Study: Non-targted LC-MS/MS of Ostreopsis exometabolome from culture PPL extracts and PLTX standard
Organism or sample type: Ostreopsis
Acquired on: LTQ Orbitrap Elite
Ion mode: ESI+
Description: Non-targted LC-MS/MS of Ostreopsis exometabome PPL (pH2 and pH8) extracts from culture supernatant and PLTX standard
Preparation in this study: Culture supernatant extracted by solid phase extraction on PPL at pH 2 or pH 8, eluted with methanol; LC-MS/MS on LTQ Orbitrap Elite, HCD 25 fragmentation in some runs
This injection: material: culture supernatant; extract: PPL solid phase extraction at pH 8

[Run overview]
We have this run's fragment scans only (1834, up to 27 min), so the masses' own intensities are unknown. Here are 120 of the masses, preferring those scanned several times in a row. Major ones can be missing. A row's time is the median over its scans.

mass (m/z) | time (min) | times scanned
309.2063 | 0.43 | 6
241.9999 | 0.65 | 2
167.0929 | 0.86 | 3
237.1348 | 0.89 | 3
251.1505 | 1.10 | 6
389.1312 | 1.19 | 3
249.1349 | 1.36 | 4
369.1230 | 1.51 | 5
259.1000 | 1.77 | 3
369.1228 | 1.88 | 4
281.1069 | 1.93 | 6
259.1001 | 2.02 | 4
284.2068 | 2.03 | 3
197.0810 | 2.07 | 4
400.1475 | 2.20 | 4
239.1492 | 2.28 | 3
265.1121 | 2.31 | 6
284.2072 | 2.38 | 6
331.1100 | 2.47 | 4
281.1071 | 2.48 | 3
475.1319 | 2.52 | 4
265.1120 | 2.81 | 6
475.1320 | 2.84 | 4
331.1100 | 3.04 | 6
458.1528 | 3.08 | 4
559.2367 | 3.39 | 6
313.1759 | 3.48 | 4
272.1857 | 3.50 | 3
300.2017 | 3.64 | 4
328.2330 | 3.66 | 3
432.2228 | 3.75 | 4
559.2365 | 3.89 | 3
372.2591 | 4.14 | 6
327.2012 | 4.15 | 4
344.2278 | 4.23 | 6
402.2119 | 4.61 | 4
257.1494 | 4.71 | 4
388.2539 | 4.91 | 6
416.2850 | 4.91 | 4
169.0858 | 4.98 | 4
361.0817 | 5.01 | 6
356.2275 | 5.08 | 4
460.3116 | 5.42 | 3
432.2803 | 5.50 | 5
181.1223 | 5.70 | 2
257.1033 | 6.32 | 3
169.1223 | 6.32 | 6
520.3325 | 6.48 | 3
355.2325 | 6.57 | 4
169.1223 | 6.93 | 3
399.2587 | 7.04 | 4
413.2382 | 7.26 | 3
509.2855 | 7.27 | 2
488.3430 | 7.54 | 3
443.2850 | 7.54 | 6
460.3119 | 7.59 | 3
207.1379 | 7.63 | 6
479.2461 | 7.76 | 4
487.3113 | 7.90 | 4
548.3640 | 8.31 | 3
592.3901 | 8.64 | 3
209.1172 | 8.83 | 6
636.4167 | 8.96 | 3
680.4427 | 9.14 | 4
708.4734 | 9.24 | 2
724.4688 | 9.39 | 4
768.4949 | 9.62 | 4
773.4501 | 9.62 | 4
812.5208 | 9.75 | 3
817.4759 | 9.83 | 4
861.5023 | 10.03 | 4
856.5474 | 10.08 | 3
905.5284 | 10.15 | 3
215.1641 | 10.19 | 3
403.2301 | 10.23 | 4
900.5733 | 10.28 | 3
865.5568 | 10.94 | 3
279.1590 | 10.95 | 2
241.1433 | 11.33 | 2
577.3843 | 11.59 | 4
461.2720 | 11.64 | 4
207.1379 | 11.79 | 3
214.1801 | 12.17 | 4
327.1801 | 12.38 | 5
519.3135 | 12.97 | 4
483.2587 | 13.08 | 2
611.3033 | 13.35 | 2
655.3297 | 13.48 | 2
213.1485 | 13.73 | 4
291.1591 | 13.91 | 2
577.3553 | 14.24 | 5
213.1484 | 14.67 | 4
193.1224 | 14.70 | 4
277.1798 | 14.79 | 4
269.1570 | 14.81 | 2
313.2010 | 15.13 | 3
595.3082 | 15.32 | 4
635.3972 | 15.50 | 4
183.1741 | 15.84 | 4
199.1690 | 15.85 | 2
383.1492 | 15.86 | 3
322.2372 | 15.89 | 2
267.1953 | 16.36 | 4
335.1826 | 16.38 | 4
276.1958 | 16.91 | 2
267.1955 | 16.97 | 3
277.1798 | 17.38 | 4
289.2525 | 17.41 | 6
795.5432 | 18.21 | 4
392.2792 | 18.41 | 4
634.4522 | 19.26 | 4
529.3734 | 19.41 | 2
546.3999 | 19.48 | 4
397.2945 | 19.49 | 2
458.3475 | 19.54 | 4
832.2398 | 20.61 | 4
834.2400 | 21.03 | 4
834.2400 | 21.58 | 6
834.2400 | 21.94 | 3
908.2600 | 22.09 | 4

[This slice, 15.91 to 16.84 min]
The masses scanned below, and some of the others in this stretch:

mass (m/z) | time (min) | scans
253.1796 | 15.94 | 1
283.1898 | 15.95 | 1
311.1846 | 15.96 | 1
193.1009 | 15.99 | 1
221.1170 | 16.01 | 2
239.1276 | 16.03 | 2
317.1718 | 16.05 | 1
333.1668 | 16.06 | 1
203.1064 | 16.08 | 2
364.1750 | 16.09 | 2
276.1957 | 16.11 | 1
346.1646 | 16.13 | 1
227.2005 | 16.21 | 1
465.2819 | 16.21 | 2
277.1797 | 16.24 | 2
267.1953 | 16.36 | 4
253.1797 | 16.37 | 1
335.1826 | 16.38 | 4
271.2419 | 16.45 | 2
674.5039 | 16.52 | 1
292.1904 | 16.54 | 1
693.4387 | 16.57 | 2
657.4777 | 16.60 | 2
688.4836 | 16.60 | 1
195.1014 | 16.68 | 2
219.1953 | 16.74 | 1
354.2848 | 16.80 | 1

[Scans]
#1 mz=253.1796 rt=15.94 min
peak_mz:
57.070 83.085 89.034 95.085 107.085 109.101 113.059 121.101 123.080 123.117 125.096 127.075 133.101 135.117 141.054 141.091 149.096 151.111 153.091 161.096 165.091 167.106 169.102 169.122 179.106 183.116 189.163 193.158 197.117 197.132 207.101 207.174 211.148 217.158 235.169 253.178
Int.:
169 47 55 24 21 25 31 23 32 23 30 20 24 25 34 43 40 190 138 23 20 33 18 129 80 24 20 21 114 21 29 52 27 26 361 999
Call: Likely formula C15H24O3 ([M+H]+, ion C15H25O3+). (p = 0.95).
Annotated peaks: 57.070: C4H9+; 83.085: C6H11+; 95.085: C7H11+; 107.085: C8H11+; 109.101: C8H13+; 113.059: C6H9O2+; 121.101: C9H13+; 123.080: C8H11O+; 123.117: C9H15+; 125.096: C8H13O+; 127.075: C7H11O2+; 133.101: C10H13+; 135.117: C10H15+; 141.054: C7H9O3+; 141.091: C8H13O2+; 149.096: C10H13O+; 151.111: C10H15O+; 153.091: C9H13O2+; 165.091: C10H13O2+ (loss of C5H12O); 167.106: C10H15O2+ (loss of C5H10O); 169.122: C10H17O2+ (loss of C5H8O); 179.106: C11H15O2+ (loss of C4H10O); 183.116: C14H15+; 189.163: C14H21+ (loss of CH2O2 + H2O); 193.158: C13H21O+ (loss of C2H4O2); 197.117: C11H17O3+ (loss of C4H8); 207.174: C14H23O+ (loss of CH2O2); 217.158: C15H21O+ (loss of 2 H2O); 235.169: C15H23O2+ (loss of H2O); 253.178: C15H25O3+ precursor

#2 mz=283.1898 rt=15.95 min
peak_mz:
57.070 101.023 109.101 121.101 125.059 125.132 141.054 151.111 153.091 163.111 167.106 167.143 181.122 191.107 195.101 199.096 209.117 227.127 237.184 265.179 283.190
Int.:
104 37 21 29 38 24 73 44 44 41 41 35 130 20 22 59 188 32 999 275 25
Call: Likely formula C16H26O4 ([M+H]+, ion C16H27O4+). (p = 0.99).
Annotated peaks: 57.070: C4H9+; 141.054: C7H9O3+; 151.111: C10H15O+; 153.091: C9H13O2+; 163.111: C11H15O+; 167.106: C10H15O2+; 181.122: C11H17O2+; 199.096: C10H15O4+ (loss of C6H12); 209.117: C12H17O3+ (loss of C4H10O); 237.184: C15H25O2+ (loss of CH2O2); 265.179: C16H25O3+ (loss of H2O); 283.190: C16H27O4+ precursor

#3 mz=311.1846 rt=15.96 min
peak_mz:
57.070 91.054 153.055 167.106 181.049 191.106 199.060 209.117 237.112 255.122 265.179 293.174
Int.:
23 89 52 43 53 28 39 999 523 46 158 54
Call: The ion is C17H27O5+. (p = 0.94).
Annotated peaks: 91.054: C7H7+; 153.055: C8H9O3+; 167.106: C10H15O2+; 181.049: C9H9O4+; 209.117: C12H17O3+; 237.112: C13H17O4+ (loss of C4H10O); 255.122: C13H19O5+ (loss of C4H8); 265.179: C16H25O3+ (loss of CH2O2); 293.174: C17H25O4+ (loss of H2O)

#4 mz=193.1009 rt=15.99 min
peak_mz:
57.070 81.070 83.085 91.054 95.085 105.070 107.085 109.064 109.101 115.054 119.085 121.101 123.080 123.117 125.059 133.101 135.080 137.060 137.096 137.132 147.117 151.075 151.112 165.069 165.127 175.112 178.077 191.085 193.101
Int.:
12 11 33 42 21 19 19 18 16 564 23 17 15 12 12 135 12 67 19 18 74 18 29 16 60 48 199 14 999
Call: The ion is C15H13+. (p = 1.00).
Annotated peaks: 91.054: C7H7+; 115.054: C9H7+ (loss of C6H6); 178.077: C14H10+•; 193.101: C15H13+ precursor
Candidates, with the chance of each: 5H-Dibenzo[a,d]cycloheptene, C1=Cc2ccccc2Cc2ccccc21 as [M+H]+ 24%; tricyclo[9.4.0.03,8]pentadeca-1(15),3,5,7,11,13-hexaen-2-ol, OC1c2ccccc2CCc2ccccc21 as [M+H-H2O]+ 4%; 1,2-diphenylcyclopropan-1-ol, OC1(c2ccccc2)CC1c1ccccc1 as [M+H-H2O]+ 3%; none of these 69%

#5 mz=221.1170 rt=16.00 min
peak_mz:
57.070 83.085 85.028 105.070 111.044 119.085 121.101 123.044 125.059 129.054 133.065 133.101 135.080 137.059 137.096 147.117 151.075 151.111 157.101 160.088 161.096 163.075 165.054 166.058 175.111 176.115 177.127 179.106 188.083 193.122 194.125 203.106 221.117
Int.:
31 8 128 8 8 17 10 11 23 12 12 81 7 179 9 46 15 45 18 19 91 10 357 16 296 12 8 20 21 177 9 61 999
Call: The ion is C13H17O3+. (p = 1.00).
Annotated peaks: 57.070: C4H9+; 85.028: C4H5O2+; 119.085: C9H11+; 125.059: C7H9O2+ (loss of C6H8O); 133.101: C10H13+ (loss of C3H4O3); 137.059: C8H9O2+ (loss of C5H8O); 147.117: C11H15+ (loss of C2H2O3); 151.075: C9H11O2+ (loss of C4H6O); 151.111: C10H15O+ (loss of C3H2O2); 157.101: C12H13+ (loss of CH2O2 + H2O); 161.096: C11H13O+ (loss of C2H4O2); 165.054: C9H9O3+ (loss of C4H8); 175.111: C12H15O+ (loss of CH2O2); 179.106: C11H15O2+ (loss of C2H2O); 193.122: C12H17O2+ (loss of CO); 203.106: C13H15O2+ (loss of H2O); 221.117: C13H17O3+ precursor

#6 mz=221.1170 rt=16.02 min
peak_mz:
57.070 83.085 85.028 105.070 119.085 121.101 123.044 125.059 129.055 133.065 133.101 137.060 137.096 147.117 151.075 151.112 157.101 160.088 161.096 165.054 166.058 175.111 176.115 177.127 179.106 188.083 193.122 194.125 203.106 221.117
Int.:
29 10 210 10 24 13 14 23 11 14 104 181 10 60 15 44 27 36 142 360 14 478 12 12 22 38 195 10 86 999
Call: The ion is C13H17O3+. (p = 1.00).
Annotated peaks: 57.070: C4H9+; 85.028: C4H5O2+; 119.085: C9H11+; 125.059: C7H9O2+ (loss of C6H8O); 133.101: C10H13+ (loss of C3H4O3); 137.060: C8H9O2+ (loss of C5H8O); 147.117: C11H15+ (loss of C2H2O3); 151.112: C10H15O+ (loss of C3H2O2); 157.101: C12H13+ (loss of CH2O2 + H2O); 161.096: C11H13O+ (loss of C2H4O2); 165.054: C9H9O3+ (loss of C4H8); 175.111: C12H15O+ (loss of CH2O2); 179.106: C11H15O2+ (loss of C2H2O); 193.122: C12H17O2+ (loss of CO); 203.106: C13H15O2+ (loss of H2O); 221.117: C13H17O3+ precursor

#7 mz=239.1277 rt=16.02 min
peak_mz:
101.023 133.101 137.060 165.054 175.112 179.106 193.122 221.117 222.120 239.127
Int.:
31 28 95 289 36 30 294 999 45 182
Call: The ion is C13H19O4+. (p = 1.00).
Annotated peaks: 137.060: C8H9O2+; 165.054: C9H9O3+ (loss of C4H10O); 193.122: C12H17O2+ (loss of CH2O2); 221.117: C13H17O3+ (loss of H2O); 239.127: C13H19O4+ precursor

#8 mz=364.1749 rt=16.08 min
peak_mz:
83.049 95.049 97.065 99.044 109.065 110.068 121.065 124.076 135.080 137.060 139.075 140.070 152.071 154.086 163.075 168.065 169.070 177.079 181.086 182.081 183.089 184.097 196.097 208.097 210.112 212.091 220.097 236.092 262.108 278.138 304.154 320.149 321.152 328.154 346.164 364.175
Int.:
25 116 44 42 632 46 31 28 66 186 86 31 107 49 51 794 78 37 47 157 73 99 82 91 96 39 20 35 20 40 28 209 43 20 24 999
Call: The ion is C19H26NO6+. (p = 0.94).
Annotated peaks: 95.049: C6H7O+; 97.065: C6H9O+; 99.044: C5H7O2+; 109.065: C7H9O+; 135.080: C9H11O+; 137.060: C8H9O2+; 139.075: C8H11O2+; 152.071: C8H10NO2+; 154.086: C8H12NO2+; 163.075: C10H11O2+; 168.065: C8H10NO3+; 181.086: C10H13O3+; 182.081: C9H12NO3+; 184.097: C9H14NO3+; 196.097: C10H14NO3+; 208.097: C11H14NO3+; 210.112: C11H16NO3+; 212.091: C10H14NO4+; 236.092: C12H14NO4+; 278.138: C15H20NO4+ (loss of C4H6O2); 320.149: C17H22NO5+ (loss of C2H4O); 364.175: C19H26NO6+ precursor

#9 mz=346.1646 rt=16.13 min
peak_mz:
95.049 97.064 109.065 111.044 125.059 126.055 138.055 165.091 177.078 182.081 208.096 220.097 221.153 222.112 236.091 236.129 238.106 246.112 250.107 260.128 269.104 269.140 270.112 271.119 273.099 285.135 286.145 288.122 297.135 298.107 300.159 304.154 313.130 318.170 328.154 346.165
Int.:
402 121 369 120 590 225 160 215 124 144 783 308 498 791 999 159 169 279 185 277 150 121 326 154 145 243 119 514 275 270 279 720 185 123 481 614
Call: Likely formula C19H23NO5 ([M+H]+, ion C19H24NO5+). (p = 0.72).
Annotated peaks: 95.049: C6H7O+; 97.064: C6H9O+; 109.065: C7H9O+; 111.044: C6H7O2+; 125.059: C7H9O2+; 126.055: C6H8NO2+; 138.055: C7H8NO2+; 165.091: C10H13O2+; 177.078: C10H11NO2+•; 182.081: C9H12NO3+; 208.096: C11H14NO3+; 220.097: C12H14NO3+; 221.153: C14H21O2+; 222.112: C12H16NO3+; 236.091: C12H14NO4+; 238.106: C12H16NO4+; 246.112: C14H16NO3+; 250.107: C13H16NO4+ (loss of C6H8O); 260.128: C15H18NO3+ (loss of C4H6O2); 269.104: C16H15NO3+•; 269.140: C17H19NO2+•; 270.112: C16H16NO3+ (loss of C3H8O2); 271.119: C16H17NO3+•; 273.099: C15H15NO4+•; 285.135: C17H19NO3+•; 288.122: C16H18NO4+ (loss of C3H6O); 297.135: C18H19NO3+•; 298.107: C17H16NO4+; 300.159: C18H22NO3+ (loss of CH2O2); 304.154: C17H22NO4+ (loss of C2H2O); 313.130: C18H19NO4+•; 318.170: C18H24NO4+ (loss of CO); 328.154: C19H22NO4+ (loss of H2O); 346.165: C19H24NO5+ precursor

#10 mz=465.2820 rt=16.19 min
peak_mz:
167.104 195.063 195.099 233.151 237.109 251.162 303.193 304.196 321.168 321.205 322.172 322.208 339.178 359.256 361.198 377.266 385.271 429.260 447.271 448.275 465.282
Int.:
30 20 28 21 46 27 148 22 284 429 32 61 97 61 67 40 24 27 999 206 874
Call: Likely formula C24H42O7 ([M+Na]+, ion C24H42NaO7+). (p = 0.97).
Annotated peaks: 237.109: C11H18NaO4+; 303.193: C17H28NaO3+; 321.205: C19H29O4+; 339.178: C16H28NaO6+; 359.256: C21H36NaO3+; 361.198: C19H30NaO5+; 447.271: C24H40NaO6+ (loss of H2O); 465.282: C24H42NaO7+ precursor

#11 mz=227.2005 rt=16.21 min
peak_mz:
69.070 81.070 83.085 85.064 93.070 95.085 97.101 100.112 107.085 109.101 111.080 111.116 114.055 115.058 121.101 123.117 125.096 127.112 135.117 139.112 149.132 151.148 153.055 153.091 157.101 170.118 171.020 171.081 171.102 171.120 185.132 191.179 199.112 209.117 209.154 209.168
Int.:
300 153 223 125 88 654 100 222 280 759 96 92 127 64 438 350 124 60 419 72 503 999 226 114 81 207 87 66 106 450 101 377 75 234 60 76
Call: Likely formula C14H26O2 ([M+H]+, ion C14H27O2+). (p = 0.94).
Annotated peaks: 69.070: C5H9+; 81.070: C6H9+; 83.085: C6H11+; 85.064: C5H9O+; 93.070: C7H9+; 95.085: C7H11+; 97.101: C7H13+; 107.085: C8H11+; 109.101: C8H13+; 111.080: C7H11O+; 111.116: C8H15+; 121.101: C9H13+; 123.117: C9H15+; 125.096: C8H13O+; 127.112: C8H15O+; 139.112: C9H15O+ (loss of C5H12O); 149.132: C11H17+; 151.148: C11H19+ (loss of C3H8O2); 191.179: C14H23+ (loss of 2 H2O)

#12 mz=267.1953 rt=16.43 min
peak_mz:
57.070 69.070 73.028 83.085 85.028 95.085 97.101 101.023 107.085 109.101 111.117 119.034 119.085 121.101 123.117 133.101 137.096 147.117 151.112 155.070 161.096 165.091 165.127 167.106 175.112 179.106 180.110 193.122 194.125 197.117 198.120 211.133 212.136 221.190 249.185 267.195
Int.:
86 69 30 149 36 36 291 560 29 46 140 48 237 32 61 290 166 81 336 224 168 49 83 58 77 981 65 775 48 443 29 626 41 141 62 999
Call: The ion is C16H27O3+. (p = 1.00).
Annotated peaks: 57.070: C4H9+; 69.070: C5H9+; 83.085: C6H11+; 97.101: C7H13+; 101.023: C4H5O3+; 109.101: C8H13+; 111.117: C8H15+; 119.085: C9H11+; 123.117: C9H15+; 133.101: C10H13+; 137.096: C9H13O+; 147.117: C11H15+; 151.112: C10H15O+; 155.070: C8H11O3+; 165.091: C10H13O2+; 165.127: C11H17O+; 167.106: C10H15O2+; 179.106: C11H15O2+ (loss of C5H12O); 193.122: C12H17O2+ (loss of C4H10O); 197.117: C11H17O3+ (loss of C5H10); 211.133: C12H19O3+ (loss of C4H8); 221.190: C15H25O+ (loss of CH2O2); 249.185: C16H25O2+ (loss of H2O); 267.195: C16H27O3+ precursor

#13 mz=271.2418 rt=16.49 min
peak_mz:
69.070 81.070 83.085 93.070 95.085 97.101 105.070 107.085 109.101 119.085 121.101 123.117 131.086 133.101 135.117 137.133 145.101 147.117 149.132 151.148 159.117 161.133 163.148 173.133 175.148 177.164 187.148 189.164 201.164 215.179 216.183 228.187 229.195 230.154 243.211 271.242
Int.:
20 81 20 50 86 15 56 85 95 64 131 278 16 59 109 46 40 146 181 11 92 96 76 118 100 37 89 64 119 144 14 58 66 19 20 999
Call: The ion is C20H31+. (p = 1.00).
Annotated peaks: 69.070: C5H9+; 81.070: C6H9+; 83.085: C6H11+; 93.070: C7H9+; 95.085: C7H11+; 97.101: C7H13+; 105.070: C8H9+; 107.085: C8H11+; 109.101: C8H13+; 119.085: C9H11+; 121.101: C9H13+; 123.117: C9H15+; 131.086: C10H11+; 133.101: C10H13+; 135.117: C10H15+; 137.133: C10H17+; 145.101: C11H13+; 147.117: C11H15+; 149.132: C11H17+; 151.148: C11H19+; 159.117: C12H15+; 161.133: C12H17+; 163.148: C12H19+; 173.133: C13H17+ (loss of C7H14); 175.148: C13H19+ (loss of C7H12); 177.164: C13H21+ (loss of C7H10); 187.148: C14H19+ (loss of C6H12); 189.164: C14H21+ (loss of C6H10); 201.164: C15H21+ (loss of C5H10); 215.179: C16H23+ (loss of C4H8); 228.187: C17H24+•; 229.195: C17H25+ (loss of C3H6); 243.211: C18H27+ (loss of C2H4); 271.242: C20H31+ precursor

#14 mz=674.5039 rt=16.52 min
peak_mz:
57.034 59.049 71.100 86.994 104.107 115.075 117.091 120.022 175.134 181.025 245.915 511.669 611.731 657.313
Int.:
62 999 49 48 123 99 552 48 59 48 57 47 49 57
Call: C33H68O12, seen as [M+NH4]+; assigned to PPG (11), CC(O)COC(C)COC(C)COC(C)COC(C)COC(C)COC(C)COC(C)COC(C)COC(C)COC(C)CO. (p = 0.91). Likely class: Organooxygen compounds.
Annotated peaks: 57.034: C3H5O+; 59.049: C3H7O+; 115.075: C6H11O2+; 117.091: C6H13O2+
Candidates for C33H68O12 [M+NH4]+, with the chance of each: PPG (11), CC(O)COC(C)COC(C)COC(C)COC(C)COC(C)COC(C)COC(C)COC(C)COC(C)COC(C)CO 91%; none of these 9%

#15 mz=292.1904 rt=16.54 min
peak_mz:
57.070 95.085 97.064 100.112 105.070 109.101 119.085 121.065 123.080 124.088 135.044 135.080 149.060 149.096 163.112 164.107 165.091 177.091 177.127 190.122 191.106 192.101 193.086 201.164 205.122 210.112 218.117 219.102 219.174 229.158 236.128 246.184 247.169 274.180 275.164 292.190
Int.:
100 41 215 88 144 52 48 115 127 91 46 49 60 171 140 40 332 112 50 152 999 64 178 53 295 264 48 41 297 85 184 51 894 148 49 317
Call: The ion is C17H26NO3+. (p = 1.00).
Annotated peaks: 57.070: C4H9+; 95.085: C7H11+; 97.064: C6H9O+; 100.112: C6H14N+; 105.070: C8H9+; 109.101: C8H13+; 119.085: C9H11+; 121.065: C8H9O+; 123.080: C8H11O+; 135.044: C8H7O2+; 135.080: C9H11O+; 149.060: C9H9O2+; 149.096: C10H13O+; 163.112: C11H15O+; 165.091: C10H13O2+; 177.091: C11H13O2+; 177.127: C12H17O+; 190.122: C12H16NO+; 191.106: C12H15O2+; 192.101: C11H14NO2+; 193.086: C11H13O3+ (loss of C6H13N); 201.164: C15H21+ (loss of C2H5NO3); 205.122: C13H17O2+ (loss of C4H9NO); 210.112: C11H16NO3+ (loss of C6H10); 218.117: C13H16NO2+ (loss of C4H10O); 219.102: C13H15O3+ (loss of C4H11N); 219.174: C15H23O+ (loss of C2H3NO2); 229.158: C16H21O+ (loss of CH5NO2); 236.128: C13H18NO3+ (loss of C4H8); 246.184: C16H24NO+ (loss of CH2O2); 247.169: C16H23O2+ (loss of CH3NO); 274.180: C17H24NO2+ (loss of H2O); 275.164: C17H23O3+ (loss of NH3); 292.190: C17H26NO3+ precursor

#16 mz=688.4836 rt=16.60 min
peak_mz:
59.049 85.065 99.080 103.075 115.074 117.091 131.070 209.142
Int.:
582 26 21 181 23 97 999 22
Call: Likely formula C33H66O13 ([M+NH4]+, ion C33H70NO13+). (p = 0.95). Likely class: Organooxygen compounds.
Annotated peaks: 59.049: C3H7O+; 103.075: C5H11O2+; 117.091: C6H13O2+; 131.070: C6H11O3+
Candidates for C33H66O13 [M+NH4]+, with the chance of each: CC(O)COC(C)COC(C)COC(C)COC(C)COC(C)COC(C)COC(C)COC(C)COC(C)COC(C)C(=O)O (in silico) 10%; CC(O)COC(C)COC(C)COC(C)COC(C)COC(C)COC(C)COC(C)COC(C)COC(C)COCCC(=O)O 8%; none of these 82%

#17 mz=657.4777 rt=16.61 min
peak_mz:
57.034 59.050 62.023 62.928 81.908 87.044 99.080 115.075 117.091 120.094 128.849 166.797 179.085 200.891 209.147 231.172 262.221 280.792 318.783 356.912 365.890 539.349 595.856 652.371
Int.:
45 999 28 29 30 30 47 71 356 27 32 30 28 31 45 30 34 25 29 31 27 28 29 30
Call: Comes out with scan 14, and the two masses fit one molecule, C33H68O12, as [M+NH4]+ there and [M+H]+ here. [M+H]+ of C33H68O12, probably PPG (11), CC(O)COC(C)COC(C)COC(C)COC(C)COC(C)COC(C)COC(C)COC(C)COC(C)COC(C)CO. (p = 0.82). Likely class: Organooxygen compounds. A better scan would help confirm this.
Annotated peaks: 57.034: C3H5O+; 59.050: C3H7O+; 99.080: C6H11O+; 115.075: C6H11O2+; 117.091: C6H13O2+
Candidates for C33H68O12 [M+H]+, with the chance of each: PPG (11), CC(O)COC(C)COC(C)COC(C)COC(C)COC(C)COC(C)COC(C)COC(C)COC(C)COC(C)CO 82%; none of these 18%

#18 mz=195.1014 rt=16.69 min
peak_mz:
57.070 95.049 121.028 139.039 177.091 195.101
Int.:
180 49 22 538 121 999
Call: The ion is C11H15O3+. (p = 1.00). Likely class: Benzene and substituted derivatives.
Annotated peaks: 57.070: C4H9+; 95.049: C6H7O+; 121.028: C7H5O2+ (loss of C4H10O); 139.039: C7H7O3+ (loss of C4H8); 177.091: C11H13O2+ (loss of H2O); 195.101: C11H15O3+ precursor

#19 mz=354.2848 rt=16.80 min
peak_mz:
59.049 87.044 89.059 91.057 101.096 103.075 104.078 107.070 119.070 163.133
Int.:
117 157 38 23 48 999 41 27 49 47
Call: Likely formula C17H36O6 ([M+NH4]+, ion C17H40NO6+). (p = 0.94). Likely class: Organooxygen compounds.
Annotated peaks: 59.049: C3H7O+; 87.044: C4H7O2+; 101.096: C6H13O+; 103.075: C5H11O2+; 119.070: C5H11O3+; 163.133: C8H19O3+
Candidates for C17H36O6 [M+NH4]+, with the chance of each: CCCCOCCOCCOCOCCOCCOCCCC 42%; none of these 58%

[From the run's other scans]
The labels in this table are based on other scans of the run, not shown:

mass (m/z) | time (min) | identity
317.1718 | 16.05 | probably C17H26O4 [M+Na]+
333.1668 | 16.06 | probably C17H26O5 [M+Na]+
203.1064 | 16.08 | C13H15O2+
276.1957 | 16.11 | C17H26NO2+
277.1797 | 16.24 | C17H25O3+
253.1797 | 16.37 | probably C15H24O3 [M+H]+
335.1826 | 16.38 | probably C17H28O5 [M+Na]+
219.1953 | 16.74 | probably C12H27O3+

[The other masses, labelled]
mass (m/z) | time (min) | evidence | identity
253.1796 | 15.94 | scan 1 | probably C15H24O3 [M+H]+
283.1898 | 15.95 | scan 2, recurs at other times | probably C16H26O4 [M+H]+ (perhaps background, or a peak's tail)
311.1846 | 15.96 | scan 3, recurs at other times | C17H27O5+ (perhaps background, or a peak's tail)
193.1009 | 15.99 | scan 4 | C15H13+
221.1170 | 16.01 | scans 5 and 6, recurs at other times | C13H17O3+ (perhaps background, or a peak's tail)
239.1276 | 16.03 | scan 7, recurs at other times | C13H19O4+ (perhaps background, or a peak's tail)
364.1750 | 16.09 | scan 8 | C19H26NO6+
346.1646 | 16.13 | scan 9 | probably C19H23NO5 [M+H]+
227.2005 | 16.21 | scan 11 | probably C14H26O2 [M+H]+
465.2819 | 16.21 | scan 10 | probably C24H42O7 [M+Na]+
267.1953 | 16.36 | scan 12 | C16H27O3+
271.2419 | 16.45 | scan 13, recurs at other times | C20H31+ (perhaps background, or a peak's tail)
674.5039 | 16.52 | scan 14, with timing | probably [M+NH4]+ of the molecule that gives 657.4777 (likely PPG (11)), usually a lab contaminant
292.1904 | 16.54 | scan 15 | C17H26NO3+
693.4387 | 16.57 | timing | probably [M+Na]+ of the molecule that gives 688.4836 (C33H66O13)
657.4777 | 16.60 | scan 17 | likely PPG (11), C33H68O12 [M+H]+, usually a lab contaminant
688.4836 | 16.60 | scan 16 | probably C33H66O13 [M+NH4]+
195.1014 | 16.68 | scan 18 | C11H15O3+
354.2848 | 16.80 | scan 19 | probably C17H36O6 [M+NH4]+

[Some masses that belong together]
- At 16.60 min, 2 masses probably come from one molecule, likely PPG (11) (C33H68O12), usually a lab contaminant: 657.4777 [M+H]+ and 674.5039 [M+NH4]+.
- At 16.60 min, 2 masses probably come from one molecule, C33H66O13: 688.4836 [M+NH4]+ and 693.4387 [M+Na]+.